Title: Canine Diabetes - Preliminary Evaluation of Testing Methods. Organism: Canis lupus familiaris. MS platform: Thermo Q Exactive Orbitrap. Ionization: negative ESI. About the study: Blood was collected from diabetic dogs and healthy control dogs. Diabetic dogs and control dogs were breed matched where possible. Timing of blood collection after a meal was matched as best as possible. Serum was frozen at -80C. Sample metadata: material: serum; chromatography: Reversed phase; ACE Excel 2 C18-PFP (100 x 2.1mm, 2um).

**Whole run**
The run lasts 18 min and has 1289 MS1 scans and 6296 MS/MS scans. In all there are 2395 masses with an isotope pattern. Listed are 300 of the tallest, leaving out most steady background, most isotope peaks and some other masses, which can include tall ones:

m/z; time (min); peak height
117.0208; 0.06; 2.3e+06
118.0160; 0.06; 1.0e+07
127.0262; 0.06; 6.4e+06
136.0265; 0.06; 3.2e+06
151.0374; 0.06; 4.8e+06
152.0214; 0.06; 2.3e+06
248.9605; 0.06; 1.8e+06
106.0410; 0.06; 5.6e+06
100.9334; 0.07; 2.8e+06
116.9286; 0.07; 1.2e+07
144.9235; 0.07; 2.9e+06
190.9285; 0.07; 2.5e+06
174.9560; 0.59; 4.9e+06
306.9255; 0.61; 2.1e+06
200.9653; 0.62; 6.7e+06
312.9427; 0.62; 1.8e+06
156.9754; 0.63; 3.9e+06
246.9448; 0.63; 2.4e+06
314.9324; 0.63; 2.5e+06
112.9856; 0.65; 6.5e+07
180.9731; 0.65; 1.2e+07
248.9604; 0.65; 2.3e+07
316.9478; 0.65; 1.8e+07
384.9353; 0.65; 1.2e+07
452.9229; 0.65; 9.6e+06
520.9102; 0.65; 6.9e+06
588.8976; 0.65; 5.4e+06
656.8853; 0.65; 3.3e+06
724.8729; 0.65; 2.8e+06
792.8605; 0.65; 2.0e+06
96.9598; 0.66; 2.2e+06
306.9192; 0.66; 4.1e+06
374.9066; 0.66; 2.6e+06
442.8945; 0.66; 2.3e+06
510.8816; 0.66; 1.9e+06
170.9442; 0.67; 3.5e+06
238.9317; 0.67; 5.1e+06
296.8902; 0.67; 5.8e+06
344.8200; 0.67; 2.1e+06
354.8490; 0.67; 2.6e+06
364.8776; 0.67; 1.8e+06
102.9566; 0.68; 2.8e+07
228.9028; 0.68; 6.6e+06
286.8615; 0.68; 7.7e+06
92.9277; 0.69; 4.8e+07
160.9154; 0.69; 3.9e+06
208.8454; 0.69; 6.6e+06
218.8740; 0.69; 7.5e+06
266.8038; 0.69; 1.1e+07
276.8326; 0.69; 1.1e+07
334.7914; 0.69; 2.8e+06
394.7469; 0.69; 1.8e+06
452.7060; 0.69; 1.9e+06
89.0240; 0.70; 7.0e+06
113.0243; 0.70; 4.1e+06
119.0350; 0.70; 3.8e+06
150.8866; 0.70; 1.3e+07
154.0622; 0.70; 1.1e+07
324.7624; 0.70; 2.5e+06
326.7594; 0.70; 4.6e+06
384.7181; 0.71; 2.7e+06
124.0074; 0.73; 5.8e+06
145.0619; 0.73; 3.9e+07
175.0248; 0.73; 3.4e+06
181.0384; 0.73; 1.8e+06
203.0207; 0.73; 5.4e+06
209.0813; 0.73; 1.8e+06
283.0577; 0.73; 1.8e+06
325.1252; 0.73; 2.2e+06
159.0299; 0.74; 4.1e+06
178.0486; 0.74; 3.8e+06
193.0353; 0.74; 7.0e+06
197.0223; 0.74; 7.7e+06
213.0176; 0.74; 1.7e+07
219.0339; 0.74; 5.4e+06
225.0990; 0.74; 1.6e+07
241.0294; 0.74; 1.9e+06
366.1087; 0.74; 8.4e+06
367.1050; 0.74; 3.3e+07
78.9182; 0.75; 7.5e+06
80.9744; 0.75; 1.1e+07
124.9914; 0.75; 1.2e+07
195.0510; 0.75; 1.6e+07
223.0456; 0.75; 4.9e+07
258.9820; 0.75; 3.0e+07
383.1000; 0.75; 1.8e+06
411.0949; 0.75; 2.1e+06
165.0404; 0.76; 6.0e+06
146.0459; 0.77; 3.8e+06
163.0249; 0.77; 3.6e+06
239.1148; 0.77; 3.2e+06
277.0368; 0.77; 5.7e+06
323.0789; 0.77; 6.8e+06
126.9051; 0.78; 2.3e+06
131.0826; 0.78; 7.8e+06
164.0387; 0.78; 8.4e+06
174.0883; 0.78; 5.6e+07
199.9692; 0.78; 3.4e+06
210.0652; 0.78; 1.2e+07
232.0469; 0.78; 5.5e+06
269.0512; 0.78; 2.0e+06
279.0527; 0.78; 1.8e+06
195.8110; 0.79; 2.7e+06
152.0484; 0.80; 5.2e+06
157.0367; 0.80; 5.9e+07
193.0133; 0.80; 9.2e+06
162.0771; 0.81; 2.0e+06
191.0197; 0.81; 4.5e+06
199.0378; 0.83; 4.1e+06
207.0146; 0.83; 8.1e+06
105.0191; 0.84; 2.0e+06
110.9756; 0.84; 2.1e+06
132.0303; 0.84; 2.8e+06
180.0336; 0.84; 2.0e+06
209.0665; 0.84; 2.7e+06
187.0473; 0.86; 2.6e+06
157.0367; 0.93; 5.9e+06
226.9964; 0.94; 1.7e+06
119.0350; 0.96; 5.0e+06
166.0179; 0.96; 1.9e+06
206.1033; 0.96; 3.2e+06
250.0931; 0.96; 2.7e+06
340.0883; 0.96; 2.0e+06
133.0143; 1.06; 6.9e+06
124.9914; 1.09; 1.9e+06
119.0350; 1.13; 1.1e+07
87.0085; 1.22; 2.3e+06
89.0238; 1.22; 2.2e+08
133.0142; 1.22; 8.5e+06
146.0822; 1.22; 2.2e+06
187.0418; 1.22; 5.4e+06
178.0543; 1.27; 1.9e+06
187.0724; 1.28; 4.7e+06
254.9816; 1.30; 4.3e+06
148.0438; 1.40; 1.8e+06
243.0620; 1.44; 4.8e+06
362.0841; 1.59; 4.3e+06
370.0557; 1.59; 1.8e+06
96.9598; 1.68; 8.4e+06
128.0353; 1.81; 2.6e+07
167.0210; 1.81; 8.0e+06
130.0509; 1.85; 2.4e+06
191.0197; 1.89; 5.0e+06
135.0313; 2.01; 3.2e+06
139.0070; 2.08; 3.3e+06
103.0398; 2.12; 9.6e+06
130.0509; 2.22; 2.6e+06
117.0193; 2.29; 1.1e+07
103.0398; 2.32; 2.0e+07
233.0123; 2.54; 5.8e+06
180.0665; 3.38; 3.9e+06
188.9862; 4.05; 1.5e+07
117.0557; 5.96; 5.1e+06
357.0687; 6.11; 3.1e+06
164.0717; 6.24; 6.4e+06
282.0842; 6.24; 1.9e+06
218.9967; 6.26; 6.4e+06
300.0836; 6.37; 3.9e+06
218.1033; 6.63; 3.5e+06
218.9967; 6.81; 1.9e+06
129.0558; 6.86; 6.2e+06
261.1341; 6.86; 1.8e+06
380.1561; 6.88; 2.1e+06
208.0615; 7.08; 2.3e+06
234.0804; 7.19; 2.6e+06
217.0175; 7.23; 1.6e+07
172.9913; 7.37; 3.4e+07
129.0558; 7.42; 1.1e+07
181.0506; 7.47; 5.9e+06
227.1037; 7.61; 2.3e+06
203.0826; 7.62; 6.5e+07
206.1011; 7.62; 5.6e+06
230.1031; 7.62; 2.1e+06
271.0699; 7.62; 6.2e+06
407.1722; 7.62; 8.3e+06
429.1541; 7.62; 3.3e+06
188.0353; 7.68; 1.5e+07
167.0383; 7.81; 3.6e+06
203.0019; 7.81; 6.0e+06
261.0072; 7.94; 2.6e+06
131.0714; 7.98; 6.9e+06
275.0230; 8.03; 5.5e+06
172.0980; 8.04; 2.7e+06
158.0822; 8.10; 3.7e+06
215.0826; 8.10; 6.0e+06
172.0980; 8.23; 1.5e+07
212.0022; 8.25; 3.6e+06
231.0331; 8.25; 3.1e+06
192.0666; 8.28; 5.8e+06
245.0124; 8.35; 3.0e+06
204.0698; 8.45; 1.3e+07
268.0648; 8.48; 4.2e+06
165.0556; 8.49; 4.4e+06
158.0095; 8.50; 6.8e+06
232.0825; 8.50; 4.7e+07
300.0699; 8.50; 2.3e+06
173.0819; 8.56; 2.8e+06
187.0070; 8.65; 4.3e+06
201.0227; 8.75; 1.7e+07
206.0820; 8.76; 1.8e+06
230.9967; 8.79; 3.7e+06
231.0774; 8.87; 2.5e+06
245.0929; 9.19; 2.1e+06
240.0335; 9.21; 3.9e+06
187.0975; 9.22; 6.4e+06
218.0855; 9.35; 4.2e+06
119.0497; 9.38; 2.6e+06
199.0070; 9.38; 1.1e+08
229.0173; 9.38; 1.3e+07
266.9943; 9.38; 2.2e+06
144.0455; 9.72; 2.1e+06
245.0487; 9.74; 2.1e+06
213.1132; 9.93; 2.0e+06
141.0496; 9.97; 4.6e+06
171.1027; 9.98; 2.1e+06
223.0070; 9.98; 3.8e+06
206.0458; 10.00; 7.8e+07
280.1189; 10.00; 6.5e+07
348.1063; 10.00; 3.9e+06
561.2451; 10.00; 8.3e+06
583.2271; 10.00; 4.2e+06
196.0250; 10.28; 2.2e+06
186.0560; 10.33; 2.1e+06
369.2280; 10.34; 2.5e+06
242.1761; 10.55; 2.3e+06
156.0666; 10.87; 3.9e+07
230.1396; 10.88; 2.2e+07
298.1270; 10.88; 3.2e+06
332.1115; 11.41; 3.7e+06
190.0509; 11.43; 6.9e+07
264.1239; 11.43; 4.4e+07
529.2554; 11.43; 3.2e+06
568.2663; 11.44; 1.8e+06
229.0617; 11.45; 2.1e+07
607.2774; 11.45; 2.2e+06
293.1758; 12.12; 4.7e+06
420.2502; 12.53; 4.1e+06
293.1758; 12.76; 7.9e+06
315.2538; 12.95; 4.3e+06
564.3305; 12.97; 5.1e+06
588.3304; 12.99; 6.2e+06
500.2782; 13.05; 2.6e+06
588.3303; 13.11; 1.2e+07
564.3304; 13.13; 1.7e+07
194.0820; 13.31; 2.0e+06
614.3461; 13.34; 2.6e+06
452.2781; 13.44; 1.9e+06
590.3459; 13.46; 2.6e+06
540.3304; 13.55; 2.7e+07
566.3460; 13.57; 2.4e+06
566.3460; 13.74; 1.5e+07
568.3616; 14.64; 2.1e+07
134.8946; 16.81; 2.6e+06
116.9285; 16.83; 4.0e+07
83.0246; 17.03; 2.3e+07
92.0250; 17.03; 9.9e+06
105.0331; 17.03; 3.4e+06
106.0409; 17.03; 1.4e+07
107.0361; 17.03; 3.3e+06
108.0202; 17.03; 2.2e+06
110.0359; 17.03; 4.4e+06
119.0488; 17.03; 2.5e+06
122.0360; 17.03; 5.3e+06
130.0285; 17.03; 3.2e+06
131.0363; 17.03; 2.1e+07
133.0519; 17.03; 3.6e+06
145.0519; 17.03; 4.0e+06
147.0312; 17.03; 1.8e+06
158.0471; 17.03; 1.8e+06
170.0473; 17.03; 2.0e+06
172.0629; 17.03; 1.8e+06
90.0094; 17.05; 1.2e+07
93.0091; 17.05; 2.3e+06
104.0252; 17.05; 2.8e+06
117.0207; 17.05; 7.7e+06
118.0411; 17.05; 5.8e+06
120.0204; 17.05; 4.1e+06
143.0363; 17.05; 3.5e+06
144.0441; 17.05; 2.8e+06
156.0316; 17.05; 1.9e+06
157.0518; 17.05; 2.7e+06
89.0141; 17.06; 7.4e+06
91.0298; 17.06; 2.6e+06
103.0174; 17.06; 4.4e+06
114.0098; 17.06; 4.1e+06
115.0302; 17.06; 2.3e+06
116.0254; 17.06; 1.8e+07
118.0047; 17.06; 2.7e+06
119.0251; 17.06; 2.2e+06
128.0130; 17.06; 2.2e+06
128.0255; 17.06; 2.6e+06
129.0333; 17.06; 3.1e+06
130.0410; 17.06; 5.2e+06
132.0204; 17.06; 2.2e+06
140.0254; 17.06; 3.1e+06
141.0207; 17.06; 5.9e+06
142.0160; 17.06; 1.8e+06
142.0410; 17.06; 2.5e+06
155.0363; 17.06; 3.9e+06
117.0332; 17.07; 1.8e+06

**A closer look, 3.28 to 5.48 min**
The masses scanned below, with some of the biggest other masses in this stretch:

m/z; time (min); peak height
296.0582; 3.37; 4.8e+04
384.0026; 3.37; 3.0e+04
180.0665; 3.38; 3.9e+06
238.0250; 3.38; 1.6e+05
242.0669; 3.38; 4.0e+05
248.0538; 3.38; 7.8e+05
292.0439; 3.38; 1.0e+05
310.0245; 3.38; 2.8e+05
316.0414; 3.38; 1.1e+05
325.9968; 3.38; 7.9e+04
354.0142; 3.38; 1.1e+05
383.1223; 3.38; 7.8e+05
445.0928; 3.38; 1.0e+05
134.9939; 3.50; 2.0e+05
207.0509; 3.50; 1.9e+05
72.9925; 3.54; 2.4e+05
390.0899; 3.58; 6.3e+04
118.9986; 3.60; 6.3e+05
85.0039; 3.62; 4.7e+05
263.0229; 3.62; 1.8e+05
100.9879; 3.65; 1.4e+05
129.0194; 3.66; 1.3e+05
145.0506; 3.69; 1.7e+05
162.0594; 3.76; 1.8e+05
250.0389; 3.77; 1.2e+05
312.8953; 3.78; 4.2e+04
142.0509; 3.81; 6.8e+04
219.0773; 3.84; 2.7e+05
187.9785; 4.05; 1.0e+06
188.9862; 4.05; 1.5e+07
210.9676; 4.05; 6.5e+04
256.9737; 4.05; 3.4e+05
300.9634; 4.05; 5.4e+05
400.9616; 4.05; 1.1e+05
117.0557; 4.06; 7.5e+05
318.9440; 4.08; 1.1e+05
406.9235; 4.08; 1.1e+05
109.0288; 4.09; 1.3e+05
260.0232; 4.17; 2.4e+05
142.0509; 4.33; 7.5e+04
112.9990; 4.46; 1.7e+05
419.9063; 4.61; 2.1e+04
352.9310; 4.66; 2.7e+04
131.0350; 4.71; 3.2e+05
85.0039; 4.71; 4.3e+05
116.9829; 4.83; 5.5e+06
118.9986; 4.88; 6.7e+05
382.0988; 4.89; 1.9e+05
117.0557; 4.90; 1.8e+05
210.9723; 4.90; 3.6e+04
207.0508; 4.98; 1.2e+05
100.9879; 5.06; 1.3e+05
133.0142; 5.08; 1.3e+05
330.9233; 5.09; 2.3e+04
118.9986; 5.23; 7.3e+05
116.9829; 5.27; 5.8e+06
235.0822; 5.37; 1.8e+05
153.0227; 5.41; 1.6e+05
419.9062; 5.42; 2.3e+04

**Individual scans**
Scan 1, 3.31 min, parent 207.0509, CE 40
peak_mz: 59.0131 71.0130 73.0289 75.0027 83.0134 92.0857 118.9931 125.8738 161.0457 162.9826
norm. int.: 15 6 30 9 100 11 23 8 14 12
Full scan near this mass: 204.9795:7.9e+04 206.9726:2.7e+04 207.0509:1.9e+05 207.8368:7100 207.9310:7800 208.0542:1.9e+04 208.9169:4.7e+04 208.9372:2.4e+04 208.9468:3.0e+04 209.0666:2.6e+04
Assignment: Ion formula C7H11O7-; adduct and structure open. Estimated probability 1.00.
Fragment ions: 59.0131 C2H3O2-; 71.0130 C3H3O2-; 73.0289 C3H5O2-; 83.0134 C4H3O2-; 161.0457 C6H9O5-

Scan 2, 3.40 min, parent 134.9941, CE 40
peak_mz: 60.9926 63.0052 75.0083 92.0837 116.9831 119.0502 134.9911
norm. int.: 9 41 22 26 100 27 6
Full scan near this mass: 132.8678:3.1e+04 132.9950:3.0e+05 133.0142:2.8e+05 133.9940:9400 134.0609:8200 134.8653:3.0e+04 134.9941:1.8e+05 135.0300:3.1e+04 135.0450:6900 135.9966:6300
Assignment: Tentative composition C3H3O6-. Estimated probability 0.51.
Fragment ions: 60.9926 CHO3-; 116.9831 C3HO5-

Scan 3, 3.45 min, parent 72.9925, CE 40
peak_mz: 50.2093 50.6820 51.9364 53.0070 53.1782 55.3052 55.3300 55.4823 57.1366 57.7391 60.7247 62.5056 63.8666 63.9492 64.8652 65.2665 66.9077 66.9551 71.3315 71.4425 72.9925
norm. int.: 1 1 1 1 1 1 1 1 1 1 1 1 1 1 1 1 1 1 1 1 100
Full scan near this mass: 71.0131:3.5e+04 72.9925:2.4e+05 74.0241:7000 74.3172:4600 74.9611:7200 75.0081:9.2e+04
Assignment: Likely inorganic or metal-containing ion. Estimated probability 0.65.

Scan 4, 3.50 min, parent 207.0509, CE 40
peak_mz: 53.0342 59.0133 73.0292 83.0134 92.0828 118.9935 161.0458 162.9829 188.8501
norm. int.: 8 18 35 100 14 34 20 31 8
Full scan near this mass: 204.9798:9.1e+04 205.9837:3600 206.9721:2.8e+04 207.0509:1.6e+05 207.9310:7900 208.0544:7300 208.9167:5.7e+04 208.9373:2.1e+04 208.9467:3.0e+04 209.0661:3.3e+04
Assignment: Ion formula C7H11O7-; adduct and structure open. Estimated probability 1.00.
Fragment ions: 59.0133 C2H3O2-; 73.0292 C3H5O2-; 83.0134 C4H3O2-; 161.0458 C6H9O5-

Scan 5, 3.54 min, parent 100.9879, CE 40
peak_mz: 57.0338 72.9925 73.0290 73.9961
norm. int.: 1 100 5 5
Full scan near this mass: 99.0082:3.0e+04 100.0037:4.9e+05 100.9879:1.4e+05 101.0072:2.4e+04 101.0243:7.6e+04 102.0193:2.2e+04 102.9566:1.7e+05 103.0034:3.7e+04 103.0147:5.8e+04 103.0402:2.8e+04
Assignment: C3HO4-; most likely C3H2O4 as [M-H]-. No structure assigned. Estimated probability 0.93.
Fragment ions: 72.9925 C2HO3-
Structure candidates, most likely first: 4-hydroxyoxetane-2,3-dione, O=C1OC(O)C1=O as [M-H]-: 0.13; 2,3-Dioxopropanoic acid, O=CC(=O)C(=O)O as [M-H]-: 0.09; 2,5,6-trioxatricyclo[2.1.1.01,4]hexan-3-ol, OC1OC23OC12O3 as [M-H]-: 0.06; formyl 2-oxoacetate, O=COC(=O)C=O as [M-H]-: 0.04; Tartronic acid, O=C(O)C(O)C(=O)O as [M-H-H2O]-: 0.03; other: 0.65

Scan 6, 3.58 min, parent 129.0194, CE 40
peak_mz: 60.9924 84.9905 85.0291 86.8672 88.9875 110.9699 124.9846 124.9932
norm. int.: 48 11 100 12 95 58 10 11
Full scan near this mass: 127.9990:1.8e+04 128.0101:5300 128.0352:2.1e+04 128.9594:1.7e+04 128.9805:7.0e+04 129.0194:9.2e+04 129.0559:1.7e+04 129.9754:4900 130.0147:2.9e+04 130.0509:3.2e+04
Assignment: Ion formula C5H5O4-; adduct and structure open. Estimated probability 0.99.
Fragment ions: 60.9924 CHO3-; 85.0291 C4H5O2-; 88.9875 C2HO4-

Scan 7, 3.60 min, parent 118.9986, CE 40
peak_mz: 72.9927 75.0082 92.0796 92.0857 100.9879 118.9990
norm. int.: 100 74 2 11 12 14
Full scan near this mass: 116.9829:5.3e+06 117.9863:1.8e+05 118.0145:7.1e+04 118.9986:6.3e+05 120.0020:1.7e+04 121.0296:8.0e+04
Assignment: Ion formula C3H3O5-; adduct and structure open. Estimated probability 1.00.
Fragment ions: 72.9927 C2HO3-; 75.0082 C2H3O3-; 100.9879 C3HO4-; 118.9990 C3H3O5- precursor

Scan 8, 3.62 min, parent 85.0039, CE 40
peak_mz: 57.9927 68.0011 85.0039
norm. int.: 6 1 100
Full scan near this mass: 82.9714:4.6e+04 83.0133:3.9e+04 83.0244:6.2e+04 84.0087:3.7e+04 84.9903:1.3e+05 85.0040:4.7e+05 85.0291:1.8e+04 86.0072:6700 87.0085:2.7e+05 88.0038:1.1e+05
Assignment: C2HN2O2-; most likely C2H2N2O2 as [M-H]-. No structure assigned. Estimated probability 0.99.
Fragment ions: 57.9927 CNO2-; 68.0011 C2N2O-•; 85.0039 C2HN2O2- precursor
Structure candidates for C2H2N2O2 [M-H]-, most likely first: 1-cyano-N-hydroxyformamide, N#CC(=O)NO: 0.31; Furoxan, [O-][n+]1ccno1: 0.07; other: 0.62

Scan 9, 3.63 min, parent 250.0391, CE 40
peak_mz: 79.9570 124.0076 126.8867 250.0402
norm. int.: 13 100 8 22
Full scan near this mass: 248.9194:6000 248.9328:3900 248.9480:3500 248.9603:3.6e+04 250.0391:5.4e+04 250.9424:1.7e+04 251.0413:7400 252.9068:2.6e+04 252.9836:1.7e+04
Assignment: C8H12NO6S-; most likely C8H13NO6S as [M-H]-. No structure assigned. Estimated probability 0.91.
Fragment ions: 124.0076 C2H6NO3S-; 250.0402 C8H12NO6S- precursor

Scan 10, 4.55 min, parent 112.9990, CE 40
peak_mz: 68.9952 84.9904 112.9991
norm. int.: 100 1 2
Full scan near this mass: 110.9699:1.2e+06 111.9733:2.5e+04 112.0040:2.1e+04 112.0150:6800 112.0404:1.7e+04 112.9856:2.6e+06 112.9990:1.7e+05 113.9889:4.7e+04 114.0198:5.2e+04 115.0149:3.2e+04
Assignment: Tentative composition C3HN2O3-. This scan alone may not settle the call. Some main peaks are unassigned, so the spectrum may be mixed. The spectrum may be mixed.

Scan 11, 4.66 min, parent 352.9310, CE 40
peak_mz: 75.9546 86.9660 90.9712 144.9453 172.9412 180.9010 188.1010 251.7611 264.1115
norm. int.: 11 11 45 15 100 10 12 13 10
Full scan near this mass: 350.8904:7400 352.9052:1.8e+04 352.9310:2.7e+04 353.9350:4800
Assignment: Likely inorganic or metal-containing ion. Estimated probability 0.80.

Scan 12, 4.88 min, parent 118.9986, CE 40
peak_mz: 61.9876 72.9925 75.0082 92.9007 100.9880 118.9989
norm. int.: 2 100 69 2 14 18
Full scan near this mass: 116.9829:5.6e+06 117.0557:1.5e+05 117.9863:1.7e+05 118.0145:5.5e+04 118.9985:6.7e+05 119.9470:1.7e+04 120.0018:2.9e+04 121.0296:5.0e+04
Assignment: Ion formula C3H3O5-; adduct and structure open. Estimated probability 1.00.
Fragment ions: 72.9925 C2HO3-; 75.0082 C2H3O3-; 100.9880 C3HO4-; 118.9989 C3H3O5- precursor

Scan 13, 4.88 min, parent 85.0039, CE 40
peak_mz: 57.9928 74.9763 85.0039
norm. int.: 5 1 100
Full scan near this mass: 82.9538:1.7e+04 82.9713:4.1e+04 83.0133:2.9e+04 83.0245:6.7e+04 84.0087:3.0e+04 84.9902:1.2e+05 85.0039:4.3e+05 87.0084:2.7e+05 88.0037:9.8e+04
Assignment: C2HN2O2-; most likely C2H2N2O2 as [M-H]-. No structure assigned. Estimated probability 0.98.
Fragment ions: 57.9928 CNO2-; 85.0039 C2HN2O2- precursor

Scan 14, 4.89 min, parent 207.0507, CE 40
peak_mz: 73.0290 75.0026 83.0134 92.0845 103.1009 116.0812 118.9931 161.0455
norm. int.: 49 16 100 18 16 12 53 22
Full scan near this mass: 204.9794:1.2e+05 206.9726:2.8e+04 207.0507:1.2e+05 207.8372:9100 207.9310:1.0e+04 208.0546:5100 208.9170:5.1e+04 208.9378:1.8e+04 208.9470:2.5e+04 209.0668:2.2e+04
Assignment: Ion formula C7H11O7-; adduct and structure open. Estimated probability 1.00.
Fragment ions: 73.0290 C3H5O2-; 83.0134 C4H3O2-; 161.0455 C6H9O5-

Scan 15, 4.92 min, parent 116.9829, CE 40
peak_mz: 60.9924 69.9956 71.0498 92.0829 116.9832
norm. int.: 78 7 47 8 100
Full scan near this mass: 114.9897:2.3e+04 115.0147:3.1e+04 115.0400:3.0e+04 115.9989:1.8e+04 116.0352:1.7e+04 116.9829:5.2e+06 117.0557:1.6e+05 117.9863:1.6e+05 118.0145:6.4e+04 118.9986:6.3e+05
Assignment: Ion formula C3HO5-; adduct and structure open. Estimated probability 1.00.
Fragment ions: 60.9924 CHO3-; 116.9832 C3HO5- precursor

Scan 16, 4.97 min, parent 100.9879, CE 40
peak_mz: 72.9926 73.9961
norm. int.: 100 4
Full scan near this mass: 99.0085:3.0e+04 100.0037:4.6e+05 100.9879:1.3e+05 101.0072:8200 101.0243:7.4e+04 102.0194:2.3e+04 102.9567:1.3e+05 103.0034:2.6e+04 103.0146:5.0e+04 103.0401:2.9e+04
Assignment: C3HO4-; most likely C3H2O4 as [M-H]-. No structure assigned. Estimated probability 0.93.
Fragment ions: 72.9926 C2HO3-
Structure candidates, most likely first: 4-hydroxyoxetane-2,3-dione, O=C1OC(O)C1=O as [M-H]-: 0.13; 2,3-Dioxopropanoic acid, O=CC(=O)C(=O)O as [M-H]-: 0.09; 2,5,6-trioxatricyclo[2.1.1.01,4]hexan-3-ol, OC1OC23OC12O3 as [M-H]-: 0.06; formyl 2-oxoacetate, O=COC(=O)C=O as [M-H]-: 0.04; Tartronic acid, O=C(O)C(O)C(=O)O as [M-H-H2O]-: 0.03; other: 0.65

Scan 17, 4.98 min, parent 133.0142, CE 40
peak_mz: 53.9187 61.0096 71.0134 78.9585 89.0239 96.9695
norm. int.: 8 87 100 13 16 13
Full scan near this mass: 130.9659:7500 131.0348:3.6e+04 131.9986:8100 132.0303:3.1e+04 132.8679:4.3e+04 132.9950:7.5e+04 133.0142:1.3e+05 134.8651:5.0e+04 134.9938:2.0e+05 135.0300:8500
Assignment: Ion formula C4H5O5-; adduct and structure open. Estimated probability 1.00.
Fragment ions: 71.0134 C3H3O2-; 89.0239 C3H5O3-

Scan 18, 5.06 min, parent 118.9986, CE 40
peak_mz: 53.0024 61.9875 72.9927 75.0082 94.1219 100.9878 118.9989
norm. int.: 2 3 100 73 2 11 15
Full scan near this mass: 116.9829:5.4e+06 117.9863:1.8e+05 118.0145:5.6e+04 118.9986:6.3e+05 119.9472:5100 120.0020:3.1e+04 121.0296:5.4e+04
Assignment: Ion formula C3H3O5-; adduct and structure open. Estimated probability 1.00.
Fragment ions: 72.9927 C2HO3-; 75.0082 C2H3O3-; 100.9878 C3HO4-; 118.9989 C3H3O5- precursor

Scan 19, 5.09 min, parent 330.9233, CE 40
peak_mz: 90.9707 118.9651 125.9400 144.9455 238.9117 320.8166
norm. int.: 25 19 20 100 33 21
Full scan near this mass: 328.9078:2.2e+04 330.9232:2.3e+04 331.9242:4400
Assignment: Likely inorganic or metal-containing ion. Estimated probability 0.65.

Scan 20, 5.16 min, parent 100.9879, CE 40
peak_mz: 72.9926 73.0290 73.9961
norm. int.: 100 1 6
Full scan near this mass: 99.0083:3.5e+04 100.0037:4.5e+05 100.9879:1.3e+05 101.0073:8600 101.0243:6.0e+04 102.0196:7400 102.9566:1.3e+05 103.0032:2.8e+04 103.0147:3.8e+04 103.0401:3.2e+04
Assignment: C3HO4-; most likely C3H2O4 as [M-H]-. No structure assigned. Estimated probability 0.93.
Fragment ions: 72.9926 C2HO3-
Structure candidates, most likely first: 4-hydroxyoxetane-2,3-dione, O=C1OC(O)C1=O as [M-H]-: 0.13; 2,3-Dioxopropanoic acid, O=CC(=O)C(=O)O as [M-H]-: 0.09; 2,5,6-trioxatricyclo[2.1.1.01,4]hexan-3-ol, OC1OC23OC12O3 as [M-H]-: 0.06; formyl 2-oxoacetate, O=COC(=O)C=O as [M-H]-: 0.04; Tartronic acid, O=C(O)C(O)C(=O)O as [M-H-H2O]-: 0.03; other: 0.65

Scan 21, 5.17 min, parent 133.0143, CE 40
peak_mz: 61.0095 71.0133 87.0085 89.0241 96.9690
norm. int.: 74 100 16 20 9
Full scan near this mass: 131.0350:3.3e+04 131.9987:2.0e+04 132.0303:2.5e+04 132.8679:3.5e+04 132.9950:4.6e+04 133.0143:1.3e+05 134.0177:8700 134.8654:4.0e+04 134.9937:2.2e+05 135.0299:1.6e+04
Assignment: Ion formula C4H5O5-; adduct and structure open. Estimated probability 1.00.
Fragment ions: 71.0133 C3H3O2-; 87.0085 C3H3O3-; 89.0241 C3H5O3-

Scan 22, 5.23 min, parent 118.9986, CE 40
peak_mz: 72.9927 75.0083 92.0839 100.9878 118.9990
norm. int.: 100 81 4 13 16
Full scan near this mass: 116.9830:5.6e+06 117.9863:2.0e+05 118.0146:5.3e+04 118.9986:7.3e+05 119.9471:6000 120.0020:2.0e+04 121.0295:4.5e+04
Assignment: Ion formula C3H3O5-; adduct and structure open. Estimated probability 1.00.
Fragment ions: 72.9927 C2HO3-; 75.0083 C2H3O3-; 100.9878 C3HO4-; 118.9990 C3H3O5- precursor

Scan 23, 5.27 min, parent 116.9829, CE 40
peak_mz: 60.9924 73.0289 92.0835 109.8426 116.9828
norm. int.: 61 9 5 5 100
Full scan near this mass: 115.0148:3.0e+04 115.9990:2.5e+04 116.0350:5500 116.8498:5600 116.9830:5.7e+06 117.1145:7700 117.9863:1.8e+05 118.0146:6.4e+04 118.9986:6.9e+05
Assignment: C3HO5-; most likely C3H2O5 as [M-H]-. No structure assigned. Estimated probability 0.99. Class: Carboxylic acids and derivatives.
Fragment ions: 60.9924 CHO3-; 116.9828 C3HO5- precursor
Structure candidates for C3H2O5 [M-H]-, most likely first: O=C1OC(=O)C(O)O1 (in silico): 0.12; carboxy 2-oxoacetate, O=CC(=O)OC(=O)O: 0.11; other: 0.77

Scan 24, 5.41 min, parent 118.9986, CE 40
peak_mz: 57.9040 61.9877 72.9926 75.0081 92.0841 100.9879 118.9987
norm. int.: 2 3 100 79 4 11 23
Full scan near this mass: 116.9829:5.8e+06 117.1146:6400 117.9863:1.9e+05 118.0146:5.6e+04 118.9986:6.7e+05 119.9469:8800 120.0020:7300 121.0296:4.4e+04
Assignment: Ion formula C3H3O5-; adduct and structure open. Estimated probability 1.00.
Fragment ions: 72.9926 C2HO3-; 75.0081 C2H3O3-; 100.9879 C3HO4-; 118.9987 C3H3O5- precursor

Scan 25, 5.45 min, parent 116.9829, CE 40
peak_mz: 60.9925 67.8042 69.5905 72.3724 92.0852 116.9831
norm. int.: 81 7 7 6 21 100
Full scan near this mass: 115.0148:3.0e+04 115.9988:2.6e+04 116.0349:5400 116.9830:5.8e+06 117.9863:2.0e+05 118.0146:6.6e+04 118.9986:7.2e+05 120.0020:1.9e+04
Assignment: C3HO5-; most likely C3H2O5 as [M-H]-. No structure assigned. Estimated probability 0.99. Class: Carboxylic acids and derivatives.
Fragment ions: 60.9925 CHO3-; 116.9831 C3HO5- precursor
Structure candidates for C3H2O5 [M-H]-, most likely first: carboxy 2-oxoacetate, O=CC(=O)OC(=O)O: 0.15; O=C1OC(=O)C(O)O1 (in silico): 0.14; 3,3-dihydroxyoxetane-2,4-dione, O=C1OC(=O)C1(O)O: 0.04; other: 0.67

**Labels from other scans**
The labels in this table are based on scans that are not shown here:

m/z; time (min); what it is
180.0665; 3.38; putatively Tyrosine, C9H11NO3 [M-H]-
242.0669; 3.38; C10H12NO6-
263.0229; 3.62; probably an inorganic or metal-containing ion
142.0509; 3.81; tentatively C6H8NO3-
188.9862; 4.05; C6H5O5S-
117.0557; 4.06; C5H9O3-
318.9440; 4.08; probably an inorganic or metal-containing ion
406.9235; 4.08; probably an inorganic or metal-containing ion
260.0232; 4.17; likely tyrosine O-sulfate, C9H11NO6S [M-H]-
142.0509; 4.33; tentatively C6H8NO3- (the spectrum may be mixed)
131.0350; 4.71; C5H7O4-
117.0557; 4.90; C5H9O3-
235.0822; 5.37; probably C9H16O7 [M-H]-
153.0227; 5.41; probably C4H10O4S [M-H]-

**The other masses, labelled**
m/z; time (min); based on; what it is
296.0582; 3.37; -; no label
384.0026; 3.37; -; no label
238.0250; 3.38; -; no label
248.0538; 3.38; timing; probably [M-H+HCOONa]- of the molecule that gives 180.0665 (putatively Tyrosine)
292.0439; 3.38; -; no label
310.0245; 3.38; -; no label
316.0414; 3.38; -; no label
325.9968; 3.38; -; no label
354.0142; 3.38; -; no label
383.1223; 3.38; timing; probably [2M+Na-2H]- of the molecule that gives 180.0665 (putatively Tyrosine)
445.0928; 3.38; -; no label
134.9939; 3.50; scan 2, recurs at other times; tentatively C3H3O6- (perhaps background, or a peak's tail)
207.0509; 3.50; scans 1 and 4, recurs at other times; C7H11O7- (perhaps background, or a peak's tail)
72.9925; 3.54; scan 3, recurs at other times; probably an inorganic or metal-containing ion (perhaps background, or a peak's tail)
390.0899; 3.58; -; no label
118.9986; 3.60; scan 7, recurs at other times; C3H3O5- (perhaps background, or a peak's tail)
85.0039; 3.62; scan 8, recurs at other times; probably C2H2N2O2 [M-H]- (perhaps background, or a peak's tail)
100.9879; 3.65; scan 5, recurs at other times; probably C3H2O4 [M-H]- (perhaps background, or a peak's tail)
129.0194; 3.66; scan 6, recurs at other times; C5H5O4- (perhaps background, or a peak's tail)
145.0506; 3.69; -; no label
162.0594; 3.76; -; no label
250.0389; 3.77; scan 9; probably C8H13NO6S [M-H]-
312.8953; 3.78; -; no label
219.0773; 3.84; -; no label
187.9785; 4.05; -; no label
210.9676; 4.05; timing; probably [M+Na-2H]- of the molecule that gives 188.9862 (C6H6O5S)
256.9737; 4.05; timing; probably [M-H+HCOONa]- of the molecule that gives 188.9862 (C6H6O5S)
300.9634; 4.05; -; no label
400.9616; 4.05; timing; probably [2M+Na-2H]- of the molecule that gives 188.9862 (C6H6O5S)
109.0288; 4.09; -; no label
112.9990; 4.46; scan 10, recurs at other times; tentatively C3HN2O3- (the spectrum may be mixed) (perhaps background, or a peak's tail)
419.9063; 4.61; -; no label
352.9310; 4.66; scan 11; probably an inorganic or metal-containing ion
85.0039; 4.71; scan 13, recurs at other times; probably C2H2N2O2 [M-H]- (perhaps background, or a peak's tail)
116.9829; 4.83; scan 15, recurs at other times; C3HO5- (perhaps background, or a peak's tail)
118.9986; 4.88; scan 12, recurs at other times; C3H3O5- (perhaps background, or a peak's tail)
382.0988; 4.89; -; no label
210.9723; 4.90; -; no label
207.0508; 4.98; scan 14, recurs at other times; C7H11O7- (perhaps background, or a peak's tail)
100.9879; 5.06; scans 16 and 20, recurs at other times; probably C3H2O4 [M-H]- (perhaps background, or a peak's tail)
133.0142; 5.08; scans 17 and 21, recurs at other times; C4H5O5- (perhaps background, or a peak's tail)
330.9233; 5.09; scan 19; probably an inorganic or metal-containing ion
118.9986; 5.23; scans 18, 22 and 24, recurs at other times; C3H3O5- (perhaps background, or a peak's tail)
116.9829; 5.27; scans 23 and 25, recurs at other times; probably C3H2O5 [M-H]- (perhaps background, or a peak's tail)
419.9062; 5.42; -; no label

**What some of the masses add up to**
- At 3.38 min, 3 masses probably come from one molecule, putatively Tyrosine (C9H11NO3): 180.0665 [M-H]-, 248.0538 [M-H+HCOONa]- and 383.1223 [2M+Na-2H]-.
- At 4.05 min, 4 masses probably come from one molecule, C6H6O5S: 188.9862 [M-H]-, 210.9676 [M+Na-2H]-, 256.9737 [M-H+HCOONa]- and 400.9616 [2M+Na-2H]-.